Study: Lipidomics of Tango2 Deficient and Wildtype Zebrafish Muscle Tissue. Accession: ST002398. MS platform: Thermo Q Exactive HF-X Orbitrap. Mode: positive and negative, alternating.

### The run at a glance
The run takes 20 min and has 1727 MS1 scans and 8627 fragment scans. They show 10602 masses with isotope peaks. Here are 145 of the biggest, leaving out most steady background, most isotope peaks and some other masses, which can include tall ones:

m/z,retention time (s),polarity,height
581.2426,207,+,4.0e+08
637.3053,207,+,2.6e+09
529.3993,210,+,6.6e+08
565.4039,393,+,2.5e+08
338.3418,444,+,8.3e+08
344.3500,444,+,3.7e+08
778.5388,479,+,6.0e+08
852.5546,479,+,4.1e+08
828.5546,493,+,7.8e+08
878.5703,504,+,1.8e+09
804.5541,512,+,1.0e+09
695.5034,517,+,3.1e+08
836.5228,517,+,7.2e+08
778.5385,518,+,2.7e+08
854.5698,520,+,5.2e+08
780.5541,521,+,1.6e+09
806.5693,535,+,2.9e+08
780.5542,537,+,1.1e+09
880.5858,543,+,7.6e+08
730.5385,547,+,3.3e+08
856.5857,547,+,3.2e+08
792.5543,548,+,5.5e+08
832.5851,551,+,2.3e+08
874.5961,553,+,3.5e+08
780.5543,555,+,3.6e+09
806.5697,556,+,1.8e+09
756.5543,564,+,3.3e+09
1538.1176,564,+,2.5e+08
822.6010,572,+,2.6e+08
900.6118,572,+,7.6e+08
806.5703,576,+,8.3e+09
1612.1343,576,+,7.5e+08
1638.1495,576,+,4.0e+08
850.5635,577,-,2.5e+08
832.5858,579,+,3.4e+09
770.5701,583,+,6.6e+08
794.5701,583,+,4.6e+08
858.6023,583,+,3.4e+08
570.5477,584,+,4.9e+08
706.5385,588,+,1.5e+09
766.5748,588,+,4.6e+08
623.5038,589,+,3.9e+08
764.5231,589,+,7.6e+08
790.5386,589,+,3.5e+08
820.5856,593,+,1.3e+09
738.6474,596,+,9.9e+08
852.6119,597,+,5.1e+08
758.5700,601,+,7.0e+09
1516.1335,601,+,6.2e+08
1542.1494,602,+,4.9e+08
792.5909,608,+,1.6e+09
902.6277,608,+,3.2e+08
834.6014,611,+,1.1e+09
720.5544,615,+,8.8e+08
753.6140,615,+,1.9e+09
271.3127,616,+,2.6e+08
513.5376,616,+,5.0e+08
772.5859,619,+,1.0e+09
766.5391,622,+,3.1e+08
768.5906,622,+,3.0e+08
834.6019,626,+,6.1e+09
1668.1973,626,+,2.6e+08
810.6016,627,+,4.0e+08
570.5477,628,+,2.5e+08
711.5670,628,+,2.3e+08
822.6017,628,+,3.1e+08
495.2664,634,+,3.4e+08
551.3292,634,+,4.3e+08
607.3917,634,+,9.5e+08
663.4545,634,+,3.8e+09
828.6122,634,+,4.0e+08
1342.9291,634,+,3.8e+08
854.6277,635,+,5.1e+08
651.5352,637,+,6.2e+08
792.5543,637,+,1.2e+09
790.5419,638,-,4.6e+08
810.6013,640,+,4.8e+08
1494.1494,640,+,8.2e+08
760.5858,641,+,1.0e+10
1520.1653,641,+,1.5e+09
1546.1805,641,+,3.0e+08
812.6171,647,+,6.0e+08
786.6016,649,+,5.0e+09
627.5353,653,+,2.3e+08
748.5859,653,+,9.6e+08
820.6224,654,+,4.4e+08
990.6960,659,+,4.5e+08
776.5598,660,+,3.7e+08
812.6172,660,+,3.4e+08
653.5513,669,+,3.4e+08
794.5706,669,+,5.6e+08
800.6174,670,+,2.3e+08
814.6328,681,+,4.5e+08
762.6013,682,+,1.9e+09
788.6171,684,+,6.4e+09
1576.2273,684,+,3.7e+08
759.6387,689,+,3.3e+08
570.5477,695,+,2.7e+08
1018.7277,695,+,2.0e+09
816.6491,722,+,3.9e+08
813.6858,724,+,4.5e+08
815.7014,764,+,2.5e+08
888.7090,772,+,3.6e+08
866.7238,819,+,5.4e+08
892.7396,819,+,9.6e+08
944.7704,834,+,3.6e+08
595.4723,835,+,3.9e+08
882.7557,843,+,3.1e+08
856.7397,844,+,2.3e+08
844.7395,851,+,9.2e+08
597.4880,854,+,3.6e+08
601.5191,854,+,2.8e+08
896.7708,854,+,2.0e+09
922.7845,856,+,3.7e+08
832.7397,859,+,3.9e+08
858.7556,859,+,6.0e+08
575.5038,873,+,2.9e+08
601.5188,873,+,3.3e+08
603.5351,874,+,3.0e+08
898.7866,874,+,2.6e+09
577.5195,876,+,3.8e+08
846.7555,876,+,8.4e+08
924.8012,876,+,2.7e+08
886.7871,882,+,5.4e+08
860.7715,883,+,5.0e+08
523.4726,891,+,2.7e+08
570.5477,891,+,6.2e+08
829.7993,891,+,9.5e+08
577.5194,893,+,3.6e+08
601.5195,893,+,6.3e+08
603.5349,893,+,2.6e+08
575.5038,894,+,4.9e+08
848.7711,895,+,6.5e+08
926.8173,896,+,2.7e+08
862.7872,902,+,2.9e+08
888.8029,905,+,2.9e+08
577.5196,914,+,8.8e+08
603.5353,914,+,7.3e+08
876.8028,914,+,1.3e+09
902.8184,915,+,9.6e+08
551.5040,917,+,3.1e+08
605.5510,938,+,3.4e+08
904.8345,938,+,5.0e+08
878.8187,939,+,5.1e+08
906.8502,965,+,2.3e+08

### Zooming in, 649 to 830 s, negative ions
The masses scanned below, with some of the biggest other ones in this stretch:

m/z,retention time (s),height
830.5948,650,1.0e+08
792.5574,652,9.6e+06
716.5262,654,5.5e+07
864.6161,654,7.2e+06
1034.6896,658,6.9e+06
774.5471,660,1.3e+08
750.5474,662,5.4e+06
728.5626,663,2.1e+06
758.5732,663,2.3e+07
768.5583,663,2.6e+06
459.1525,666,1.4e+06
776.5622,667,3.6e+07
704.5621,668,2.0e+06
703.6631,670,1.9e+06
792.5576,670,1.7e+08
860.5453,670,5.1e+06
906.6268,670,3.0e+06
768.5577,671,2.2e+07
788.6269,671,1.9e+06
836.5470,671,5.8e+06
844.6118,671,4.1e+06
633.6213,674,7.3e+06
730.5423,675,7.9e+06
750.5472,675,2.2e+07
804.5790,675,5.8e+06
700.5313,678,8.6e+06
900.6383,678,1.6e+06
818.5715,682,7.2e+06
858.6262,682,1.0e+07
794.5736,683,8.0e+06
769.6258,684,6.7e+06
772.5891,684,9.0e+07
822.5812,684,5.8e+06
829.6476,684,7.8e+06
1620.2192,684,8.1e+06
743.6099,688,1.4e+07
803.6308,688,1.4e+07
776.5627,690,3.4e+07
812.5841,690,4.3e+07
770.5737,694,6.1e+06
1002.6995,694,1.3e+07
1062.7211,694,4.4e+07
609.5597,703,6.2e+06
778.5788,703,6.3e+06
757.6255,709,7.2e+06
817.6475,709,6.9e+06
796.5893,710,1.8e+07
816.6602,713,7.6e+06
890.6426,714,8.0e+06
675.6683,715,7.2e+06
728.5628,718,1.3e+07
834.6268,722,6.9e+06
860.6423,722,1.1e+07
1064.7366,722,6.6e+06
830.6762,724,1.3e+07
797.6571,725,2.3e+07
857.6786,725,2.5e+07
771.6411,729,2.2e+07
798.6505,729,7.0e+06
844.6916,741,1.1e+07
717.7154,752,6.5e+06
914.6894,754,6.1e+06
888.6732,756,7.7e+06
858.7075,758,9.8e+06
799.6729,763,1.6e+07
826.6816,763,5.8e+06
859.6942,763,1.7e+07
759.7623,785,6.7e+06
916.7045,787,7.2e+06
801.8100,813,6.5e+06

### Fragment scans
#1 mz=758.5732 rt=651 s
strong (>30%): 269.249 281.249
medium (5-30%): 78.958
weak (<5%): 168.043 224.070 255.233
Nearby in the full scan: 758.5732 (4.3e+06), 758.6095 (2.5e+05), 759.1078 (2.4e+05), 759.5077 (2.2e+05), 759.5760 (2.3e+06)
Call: Likely formula C42H82NO8P ([M-H]-, ion C42H81NO8P-). (p = 0.99).
Assigned peaks: 255.233: C16H31O2- | 269.249: C17H33O2- | 281.249: C18H33O2-

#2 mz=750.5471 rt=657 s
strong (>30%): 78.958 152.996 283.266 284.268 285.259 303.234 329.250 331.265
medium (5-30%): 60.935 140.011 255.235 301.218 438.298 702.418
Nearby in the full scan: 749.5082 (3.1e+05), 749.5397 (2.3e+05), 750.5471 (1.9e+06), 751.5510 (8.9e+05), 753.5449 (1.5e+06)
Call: Likely formula C43H78NO7P ([M-H]-, ion C43H77NO7P-). (p = 0.77).
Assigned peaks: 140.011: C6H4O4-• | 152.996: C3H6O5P- | 255.235: C16H31O2- | 283.266: C18H35O2- | 285.259: C21H33- | 301.218: C20H29O2- | 303.234: C20H31O2- | 329.250: C22H33O2- | 331.265: C22H35O2-

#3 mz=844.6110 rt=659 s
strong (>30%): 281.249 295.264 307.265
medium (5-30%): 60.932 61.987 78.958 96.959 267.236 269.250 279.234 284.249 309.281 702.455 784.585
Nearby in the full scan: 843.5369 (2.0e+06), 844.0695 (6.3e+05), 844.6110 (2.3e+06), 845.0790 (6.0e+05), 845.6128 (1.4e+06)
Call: phosphatidylcholine; PC 18:1_19:1; C45H86NO8P; [M+HCOO]-. Double-bond positions are not determined.
Assigned peaks: 269.250: C17H33O2- | 279.234: C18H31O2- | 281.249: C18H33O2- | 295.264: C19H35O2- | 307.265: C20H35O2- | 309.281: C20H37O2-

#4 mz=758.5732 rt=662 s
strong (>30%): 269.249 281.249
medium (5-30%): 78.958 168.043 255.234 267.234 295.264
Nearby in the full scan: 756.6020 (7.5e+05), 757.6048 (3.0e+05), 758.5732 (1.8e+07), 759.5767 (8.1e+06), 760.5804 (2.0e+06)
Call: Likely formula C42H82NO8P ([M-H]-, ion C42H81NO8P-). (p = 0.99). Class: Glycerophospholipids.
Assigned peaks: 168.043: C4H11NO4P- | 255.234: C16H31O2- | 267.234: C17H31O2- | 269.249: C17H33O2- | 281.249: C18H33O2- | 295.264: C19H35O2-

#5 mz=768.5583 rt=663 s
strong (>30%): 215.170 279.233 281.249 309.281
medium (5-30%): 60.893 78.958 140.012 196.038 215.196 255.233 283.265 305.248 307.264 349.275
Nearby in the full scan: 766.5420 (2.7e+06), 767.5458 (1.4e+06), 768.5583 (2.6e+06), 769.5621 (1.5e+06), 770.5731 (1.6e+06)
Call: phosphatidylethanolamine; PE 38:3; C43H80NO8P; [M-H]-. Sum composition; the individual chains are not resolved.
Assigned peaks: 140.012: C2H7NO4P- | 196.038: C5H11NO5P- | 255.233: C16H31O2- | 279.233: C18H31O2- | 281.249: C18H33O2- | 283.265: C18H35O2- | 307.264: C20H35O2- | 309.281: C20H37O2- | 349.275: C22H37O3-

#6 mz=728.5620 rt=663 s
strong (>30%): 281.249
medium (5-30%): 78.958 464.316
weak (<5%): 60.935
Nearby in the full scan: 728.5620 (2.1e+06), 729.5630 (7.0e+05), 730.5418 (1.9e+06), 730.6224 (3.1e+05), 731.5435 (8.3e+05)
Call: Likely formula C41H80NO7P ([M-H]-, ion C41H79NO7P-). (p = 0.97).
Assigned peaks: 281.249: C18H33O2- | 464.316: C23H47NO6P-

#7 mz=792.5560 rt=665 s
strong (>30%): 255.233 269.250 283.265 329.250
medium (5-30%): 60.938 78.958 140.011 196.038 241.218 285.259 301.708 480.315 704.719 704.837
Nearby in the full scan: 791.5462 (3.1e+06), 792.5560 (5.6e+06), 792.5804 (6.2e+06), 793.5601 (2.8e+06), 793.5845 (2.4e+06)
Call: Likely formula C45H80NO8P ([M-H]-, ion C45H79NO8P-). (p = 0.98).
Assigned peaks: 140.011: C6H4O4-• | 241.218: C15H29O2- | 255.233: C16H31O2- | 269.250: C17H33O2- | 283.265: C18H35O2- | 285.259: C21H33- | 329.250: C22H33O2-

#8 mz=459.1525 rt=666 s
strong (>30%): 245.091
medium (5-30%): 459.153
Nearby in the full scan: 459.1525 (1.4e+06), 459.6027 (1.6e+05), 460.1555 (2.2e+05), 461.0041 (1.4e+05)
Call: Ranked ion formulas (unconfirmed): C21H23N4O8-, score 0.25. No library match.

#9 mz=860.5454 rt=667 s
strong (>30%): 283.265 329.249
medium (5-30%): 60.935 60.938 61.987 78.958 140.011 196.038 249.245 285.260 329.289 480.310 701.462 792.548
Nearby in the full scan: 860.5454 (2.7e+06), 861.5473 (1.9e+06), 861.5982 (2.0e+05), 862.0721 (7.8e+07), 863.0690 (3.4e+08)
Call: Elutes with scan 7, and the two masses fit one molecule, C45H80NO8P, as [M-H]- there and [M-H+HCOONa]- here. Lipid PE 40:5 (C45H80NO8P, [M-H+HCOONa]-); chains and positions are not fixed. This ion alone may not settle the call. (p = 0.90).
Assigned peaks: 140.011: C6H4O4-• | 196.038: C3H12NNaO5P- | 283.265: C18H35O2- | 285.260: C21H33-

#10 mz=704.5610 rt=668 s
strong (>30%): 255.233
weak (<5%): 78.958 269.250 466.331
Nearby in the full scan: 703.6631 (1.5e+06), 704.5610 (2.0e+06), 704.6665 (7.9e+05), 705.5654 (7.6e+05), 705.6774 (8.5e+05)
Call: The ion is C39H79NO7P-. (p = 0.98).
Assigned peaks: 255.233: C16H31O2- | 269.250: C17H33O2-

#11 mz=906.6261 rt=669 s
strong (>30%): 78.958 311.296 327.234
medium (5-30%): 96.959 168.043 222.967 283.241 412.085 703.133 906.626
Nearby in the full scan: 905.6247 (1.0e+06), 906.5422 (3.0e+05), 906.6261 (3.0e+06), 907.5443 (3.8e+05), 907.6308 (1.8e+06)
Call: Likely formula C50H88NO8P ([M+HCOO]-, ion C51H89NO10P-). (p = 0.98).
Assigned peaks: 168.043: C4H11NO4P- | 222.967: C5H4O8P- | 311.296: C20H39O2- | 327.234: C22H31O2- | 906.626: precursor

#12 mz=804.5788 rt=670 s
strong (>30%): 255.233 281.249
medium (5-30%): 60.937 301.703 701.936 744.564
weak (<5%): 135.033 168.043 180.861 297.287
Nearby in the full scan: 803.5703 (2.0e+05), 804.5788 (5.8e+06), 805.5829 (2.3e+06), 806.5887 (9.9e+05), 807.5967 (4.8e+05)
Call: [M+HCOO]- of PC 16:0_18:1, C42H82NO8P (rule-based lipid annotation).
Assigned peaks: 255.233: C16H31O2- | 281.249: C18H33O2-

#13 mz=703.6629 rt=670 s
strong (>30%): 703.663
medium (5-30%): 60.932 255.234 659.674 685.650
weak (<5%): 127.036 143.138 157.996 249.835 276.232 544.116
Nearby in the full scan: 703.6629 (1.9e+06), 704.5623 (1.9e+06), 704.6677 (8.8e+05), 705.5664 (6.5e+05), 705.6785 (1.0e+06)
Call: Best ion formula, uncertain: C46H87O4-. (p = 0.75).
Assigned peaks: 255.234: C16H31O2- | 659.674: C45H87O2- loss of CO2 | 685.650: C46H85O3- loss of H2O | 703.663: precursor

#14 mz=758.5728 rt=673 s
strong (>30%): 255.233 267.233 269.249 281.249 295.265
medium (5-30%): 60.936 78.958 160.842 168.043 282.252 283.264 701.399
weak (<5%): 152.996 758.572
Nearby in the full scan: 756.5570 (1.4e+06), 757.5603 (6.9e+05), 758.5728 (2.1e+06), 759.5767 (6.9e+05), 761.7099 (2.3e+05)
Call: Tentative: PC 34:1 (C42H82NO8P, [M-H]-). Sum composition; the individual chains are not resolved.
Assigned peaks: 152.996: C3H6O5P- | 168.043: C4H11NO4P- | 255.233: C16H31O2- | 281.249: C18H33O2- | 758.572: precursor

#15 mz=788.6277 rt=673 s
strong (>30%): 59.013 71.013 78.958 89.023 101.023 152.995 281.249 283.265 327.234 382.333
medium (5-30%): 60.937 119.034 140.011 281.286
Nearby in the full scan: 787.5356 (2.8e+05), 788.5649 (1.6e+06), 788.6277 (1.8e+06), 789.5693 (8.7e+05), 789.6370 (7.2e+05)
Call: The ion is C44H86NO10-.

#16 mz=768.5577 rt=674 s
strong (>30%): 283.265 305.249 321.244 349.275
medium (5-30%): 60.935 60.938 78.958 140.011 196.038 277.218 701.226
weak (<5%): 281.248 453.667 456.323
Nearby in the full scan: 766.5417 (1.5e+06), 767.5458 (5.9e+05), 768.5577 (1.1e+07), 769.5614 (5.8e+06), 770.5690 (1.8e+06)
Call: phosphatidylethanolamine; PE 18:0_20:3; C43H80NO8P; [M-H]-.
Assigned peaks: 140.011: C2H7NO4P- | 196.038: C5H11NO5P- | 277.218: C18H29O2- | 281.248: C18H33O2- | 283.265: C18H35O2- | 305.249: C20H33O2- | 321.244: C20H33O3- | 349.275: C22H37O3-

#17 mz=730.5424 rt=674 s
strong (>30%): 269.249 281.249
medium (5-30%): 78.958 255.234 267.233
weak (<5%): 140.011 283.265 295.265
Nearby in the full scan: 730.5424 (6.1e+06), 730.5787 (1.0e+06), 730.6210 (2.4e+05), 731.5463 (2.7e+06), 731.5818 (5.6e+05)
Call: phosphatidylethanolamine; PE 17:0_18:1; C40H78NO8P; [M-H]-. Double-bond positions are not determined.
Assigned peaks: 255.234: C16H31O2- | 267.233: C17H31O2- | 269.249: C17H33O2- | 281.249: C18H33O2- | 283.265: C18H35O2- | 295.265: C19H35O2-

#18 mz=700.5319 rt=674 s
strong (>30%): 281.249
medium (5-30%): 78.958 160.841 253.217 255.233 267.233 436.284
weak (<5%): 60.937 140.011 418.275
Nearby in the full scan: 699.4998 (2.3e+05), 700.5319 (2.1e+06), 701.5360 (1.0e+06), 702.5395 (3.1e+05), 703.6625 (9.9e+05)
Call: Likely formula C39H76NO7P ([M-H]-, ion C39H75NO7P-). (p = 0.97). Class: Glycerophospholipids.
Assigned peaks: 253.217: C16H29O2- | 255.233: C16H31O2- | 267.233: C17H31O2- | 281.249: C18H33O2- | 436.284: C21H43NO6P-

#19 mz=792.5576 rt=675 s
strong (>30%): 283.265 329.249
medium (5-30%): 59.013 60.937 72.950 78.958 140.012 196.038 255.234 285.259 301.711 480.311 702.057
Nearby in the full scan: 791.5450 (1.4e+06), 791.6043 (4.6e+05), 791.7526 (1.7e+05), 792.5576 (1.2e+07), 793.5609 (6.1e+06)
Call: Elutes with scan 9, and the two masses fit one molecule, C45H80NO8P, as [M-H+HCOONa]- there and [M-H]- here. [M-H]- of PE 18:0_22:5, C45H80NO8P (rule-based lipid annotation).
Assigned peaks: 140.012: C2H7NO4P- | 255.234: C16H31O2- | 283.265: C18H35O2- | 285.259: C21H33- | 329.249: C22H33O2- | 480.311: C23H47NO7P-

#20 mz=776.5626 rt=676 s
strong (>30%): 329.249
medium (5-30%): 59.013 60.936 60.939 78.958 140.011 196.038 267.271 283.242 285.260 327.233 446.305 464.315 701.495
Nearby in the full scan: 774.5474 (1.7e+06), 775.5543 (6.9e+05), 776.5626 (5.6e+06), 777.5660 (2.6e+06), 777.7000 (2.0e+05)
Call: Likely formula C45H80NO7P ([M-H]-, ion C45H79NO7P-). (p = 0.97).
Assigned peaks: 196.038: C5H11NO5P- | 267.271: C18H35O- | 285.260: C21H33- | 329.249: C22H33O2- | 446.305: C23H45NO5P- | 464.315: C23H47NO6P- | 701.495: C42H70O6P- loss of C3H9NO

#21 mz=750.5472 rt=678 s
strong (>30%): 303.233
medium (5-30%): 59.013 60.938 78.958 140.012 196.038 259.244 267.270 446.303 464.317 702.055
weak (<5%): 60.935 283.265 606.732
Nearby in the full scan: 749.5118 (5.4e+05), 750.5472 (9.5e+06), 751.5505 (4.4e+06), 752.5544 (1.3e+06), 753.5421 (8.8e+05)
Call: Likely formula C43H78NO7P ([M-H]-, ion C43H77NO7P-). (p = 0.98).
Assigned peaks: 140.012: C2H7NO4P- | 196.038: C5H11NO5P- | 259.244: C19H31- | 267.270: C18H35O- | 303.233: C20H31O2- | 464.317: C23H47NO6P-

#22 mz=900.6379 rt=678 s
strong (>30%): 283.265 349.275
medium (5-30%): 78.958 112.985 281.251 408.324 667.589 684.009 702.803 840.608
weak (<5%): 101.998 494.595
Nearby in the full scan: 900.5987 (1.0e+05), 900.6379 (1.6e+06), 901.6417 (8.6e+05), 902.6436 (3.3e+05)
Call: Best ion formula, uncertain: C49H91NO11P-. (p = 0.59).
Assigned peaks: 281.251: C18H33O2- | 283.265: C18H35O2- | 349.275: C22H37O3- | 667.589: C41H79O6-
Structure candidates for C48H90NO9P [M+HCOO]-, most likely first: CCCCCCCCCCCCCCCCCC(=O)OCC(COP(=O)([O-])OCC[N+](C)(C)C)OC(=O)CCCCCCCCCCc1oc(CCCCC)c(C)c1C (in silico): 0.13 | not listed: 0.87

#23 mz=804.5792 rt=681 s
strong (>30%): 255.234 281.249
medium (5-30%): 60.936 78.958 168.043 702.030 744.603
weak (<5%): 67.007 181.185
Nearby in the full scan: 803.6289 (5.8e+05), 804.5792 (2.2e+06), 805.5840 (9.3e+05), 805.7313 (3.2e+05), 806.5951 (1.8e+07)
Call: The ion is C43H83NO10P-. (p = 0.98).
Assigned peaks: 255.234: C16H31O2- | 281.249: C18H33O2-

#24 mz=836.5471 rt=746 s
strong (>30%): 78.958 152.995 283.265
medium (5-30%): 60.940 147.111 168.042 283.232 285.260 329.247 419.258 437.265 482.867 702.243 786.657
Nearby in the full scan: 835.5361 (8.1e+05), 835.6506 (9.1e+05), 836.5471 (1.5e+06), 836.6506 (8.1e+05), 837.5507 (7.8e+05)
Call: This mass peaks at the same time as that of scan 16, and the two masses fit one molecule, C43H80NO8P, as [M-H]- there and [M-H+HCOONa]- here. Without that clue: The ion is C46H79NO10P-. This scan alone may not settle the call. (p = 0.97).
Assigned peaks: 152.995: C3H6O5P- | 283.265: C18H35O2- | 285.260: C21H33- | 419.258: C21H40O6P-

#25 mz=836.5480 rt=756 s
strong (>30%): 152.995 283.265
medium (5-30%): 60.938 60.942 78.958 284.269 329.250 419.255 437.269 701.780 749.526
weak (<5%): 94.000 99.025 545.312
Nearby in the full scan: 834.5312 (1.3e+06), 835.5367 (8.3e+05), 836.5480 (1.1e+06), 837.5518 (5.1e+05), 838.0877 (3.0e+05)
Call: This mass peaks at the same time as that of scan 16, and the two masses fit one molecule, C43H80NO8P, as [M-H]- there and [M-H+HCOONa]- here. From this scan alone: The ion is C46H79NO10P-. (p = 1.00).
Assigned peaks: 283.265: C18H35O2- | 329.250: C22H33O2- | 437.269: C21H42O7P-

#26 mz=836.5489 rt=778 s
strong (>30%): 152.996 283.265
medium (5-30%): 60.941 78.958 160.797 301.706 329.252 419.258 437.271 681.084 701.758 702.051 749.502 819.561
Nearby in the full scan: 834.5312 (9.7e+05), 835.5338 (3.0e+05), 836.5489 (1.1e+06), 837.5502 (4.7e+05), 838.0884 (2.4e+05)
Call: This mass peaks at the same time as that of scan 16, and together they fit one molecule, C43H80NO8P, as [M-H]- there and [M-H+HCOONa]- here. Going by this scan only: The ion is C46H79NO10P-. (p = 1.00).
Assigned peaks: 152.996: C3H6O5P- | 283.265: C18H35O2- | 419.258: C21H40O6P-

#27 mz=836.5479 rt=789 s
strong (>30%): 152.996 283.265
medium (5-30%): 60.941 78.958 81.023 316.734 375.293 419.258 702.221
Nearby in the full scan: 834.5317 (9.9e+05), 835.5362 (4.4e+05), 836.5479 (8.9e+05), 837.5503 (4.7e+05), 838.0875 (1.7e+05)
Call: This mass peaks at the same time as that of scan 16, and together they fit one molecule, C43H80NO8P, as [M-H]- there and [M-H+HCOONa]- here. Going by this scan only: The ion is C46H79NO10P-. (p = 0.99). Class: Glycerophospholipids.
Assigned peaks: 152.996: C3H6O5P- | 283.265: C18H35O2- | 375.293: C24H39O3- | 419.258: C21H40O6P-

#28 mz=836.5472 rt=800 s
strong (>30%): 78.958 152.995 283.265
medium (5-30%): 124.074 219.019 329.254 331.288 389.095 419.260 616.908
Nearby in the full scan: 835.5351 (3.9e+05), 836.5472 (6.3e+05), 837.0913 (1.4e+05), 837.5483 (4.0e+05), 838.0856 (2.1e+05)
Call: This mass peaks at the same time as that of scan 16, and together they fit one molecule, C43H80NO8P, as [M-H]- there and [M-H+HCOONa]- here. Going by this scan only: Likely formula C46H80NO10P ([M-H]-, ion C46H79NO10P-). (p = 0.92).
Assigned peaks: 283.265: C18H35O2- | 331.288: C19H39O4- | 389.095: C23H18O4P-

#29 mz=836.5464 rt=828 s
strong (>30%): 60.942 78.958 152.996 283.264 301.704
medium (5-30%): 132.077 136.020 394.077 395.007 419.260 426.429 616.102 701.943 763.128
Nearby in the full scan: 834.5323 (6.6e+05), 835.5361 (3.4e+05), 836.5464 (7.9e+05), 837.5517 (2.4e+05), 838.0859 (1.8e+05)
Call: This mass peaks at the same time as that of scan 16, and together they fit one molecule, C43H80NO8P, as [M-H]- there and [M-H+HCOONa]- here. Without that clue: Likely the lipid PS 40:5 (C46H80NO10P, [M-H]-).

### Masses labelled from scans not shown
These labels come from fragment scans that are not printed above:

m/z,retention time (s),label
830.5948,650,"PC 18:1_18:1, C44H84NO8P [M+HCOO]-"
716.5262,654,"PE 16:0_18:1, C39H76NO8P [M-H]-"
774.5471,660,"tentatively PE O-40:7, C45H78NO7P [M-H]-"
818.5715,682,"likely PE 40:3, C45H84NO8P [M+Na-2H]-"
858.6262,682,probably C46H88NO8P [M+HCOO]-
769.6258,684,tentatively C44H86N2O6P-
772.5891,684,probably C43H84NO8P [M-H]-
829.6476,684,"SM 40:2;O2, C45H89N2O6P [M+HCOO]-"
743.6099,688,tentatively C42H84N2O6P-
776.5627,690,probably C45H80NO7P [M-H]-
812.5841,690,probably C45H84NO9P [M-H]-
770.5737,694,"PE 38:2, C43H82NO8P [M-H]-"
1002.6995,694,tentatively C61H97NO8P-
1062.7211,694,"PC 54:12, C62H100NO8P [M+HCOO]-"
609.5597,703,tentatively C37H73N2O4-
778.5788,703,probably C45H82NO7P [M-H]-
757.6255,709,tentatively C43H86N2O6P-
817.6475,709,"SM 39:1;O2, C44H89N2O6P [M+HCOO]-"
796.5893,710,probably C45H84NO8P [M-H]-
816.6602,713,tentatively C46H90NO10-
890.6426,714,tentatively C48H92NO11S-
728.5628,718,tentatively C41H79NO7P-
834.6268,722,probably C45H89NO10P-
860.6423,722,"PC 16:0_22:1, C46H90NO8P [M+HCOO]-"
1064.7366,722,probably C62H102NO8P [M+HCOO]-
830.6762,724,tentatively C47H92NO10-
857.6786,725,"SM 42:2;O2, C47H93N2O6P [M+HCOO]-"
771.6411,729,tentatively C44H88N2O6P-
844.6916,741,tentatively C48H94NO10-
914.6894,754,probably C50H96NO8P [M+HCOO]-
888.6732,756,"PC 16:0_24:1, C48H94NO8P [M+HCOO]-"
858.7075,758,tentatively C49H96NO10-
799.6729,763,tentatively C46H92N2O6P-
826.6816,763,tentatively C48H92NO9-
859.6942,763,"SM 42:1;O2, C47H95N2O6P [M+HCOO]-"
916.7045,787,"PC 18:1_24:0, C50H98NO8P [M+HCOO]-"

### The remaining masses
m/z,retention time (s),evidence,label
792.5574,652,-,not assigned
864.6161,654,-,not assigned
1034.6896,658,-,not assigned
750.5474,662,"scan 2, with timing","probably C43H78NO7P [M-H]-, though it may just be [M+Na-2H]- of the molecule that gives 728.5626 (C41H80NO7P)"
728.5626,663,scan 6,probably C41H80NO7P [M-H]-
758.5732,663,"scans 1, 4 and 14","tentatively PC 34:1 or an isomer, C42H82NO8P [M-H]-"
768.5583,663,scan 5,"PE 38:3, C43H80NO8P [M-H]-"
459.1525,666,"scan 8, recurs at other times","not assigned (perhaps background, or a peak's tail)"
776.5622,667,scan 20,probably C45H80NO7P [M-H]-
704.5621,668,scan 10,C39H79NO7P-
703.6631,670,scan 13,tentatively C46H87O4-
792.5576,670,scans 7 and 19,"PE 18:0_22:5, C45H80NO8P [M-H]-"
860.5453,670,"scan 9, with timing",probably [M-H+HCOONa]- of the molecule that gives 792.5576 (PE 18:0_22:5)
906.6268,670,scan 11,probably C50H88NO8P [M+HCOO]-
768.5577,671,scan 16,"PE 18:0_20:3, C43H80NO8P [M-H]-"
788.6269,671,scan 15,probably C44H86NO10-
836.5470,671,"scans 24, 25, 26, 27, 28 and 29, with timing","likely PS 40:5, C46H80NO10P [M-H]-, though it may just be [M-H+HCOONa]- of the molecule that gives 768.5577 (PE 18:0_20:3)"
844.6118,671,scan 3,"PC 18:1_19:1, C45H86NO8P [M+HCOO]-"
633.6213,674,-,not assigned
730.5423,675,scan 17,"PE 17:0_18:1, C40H78NO8P [M-H]-"
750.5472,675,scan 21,probably C43H78NO7P [M-H]-
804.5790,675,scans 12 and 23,"PC 16:0_18:1, C42H82NO8P [M+HCOO]-"
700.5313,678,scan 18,probably C39H76NO7P [M-H]-
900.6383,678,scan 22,tentatively C49H91NO11P-
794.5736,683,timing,probably [M+Na-2H]- of the molecule that gives 772.5891 (C43H84NO8P)
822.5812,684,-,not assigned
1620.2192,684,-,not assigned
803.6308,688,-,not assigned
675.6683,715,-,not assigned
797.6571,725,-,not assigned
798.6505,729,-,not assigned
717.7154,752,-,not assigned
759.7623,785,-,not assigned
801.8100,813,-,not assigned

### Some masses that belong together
- At 670 s, 2 masses probably come from one molecule, PE 18:0_22:5 (C45H80NO8P): 792.5576 [M-H]- and 860.5453 [M-H+HCOONa]-.
- At 684 s, 2 masses probably come from one molecule, C43H84NO8P: 772.5891 [M-H]- and 794.5736 [M+Na-2H]-.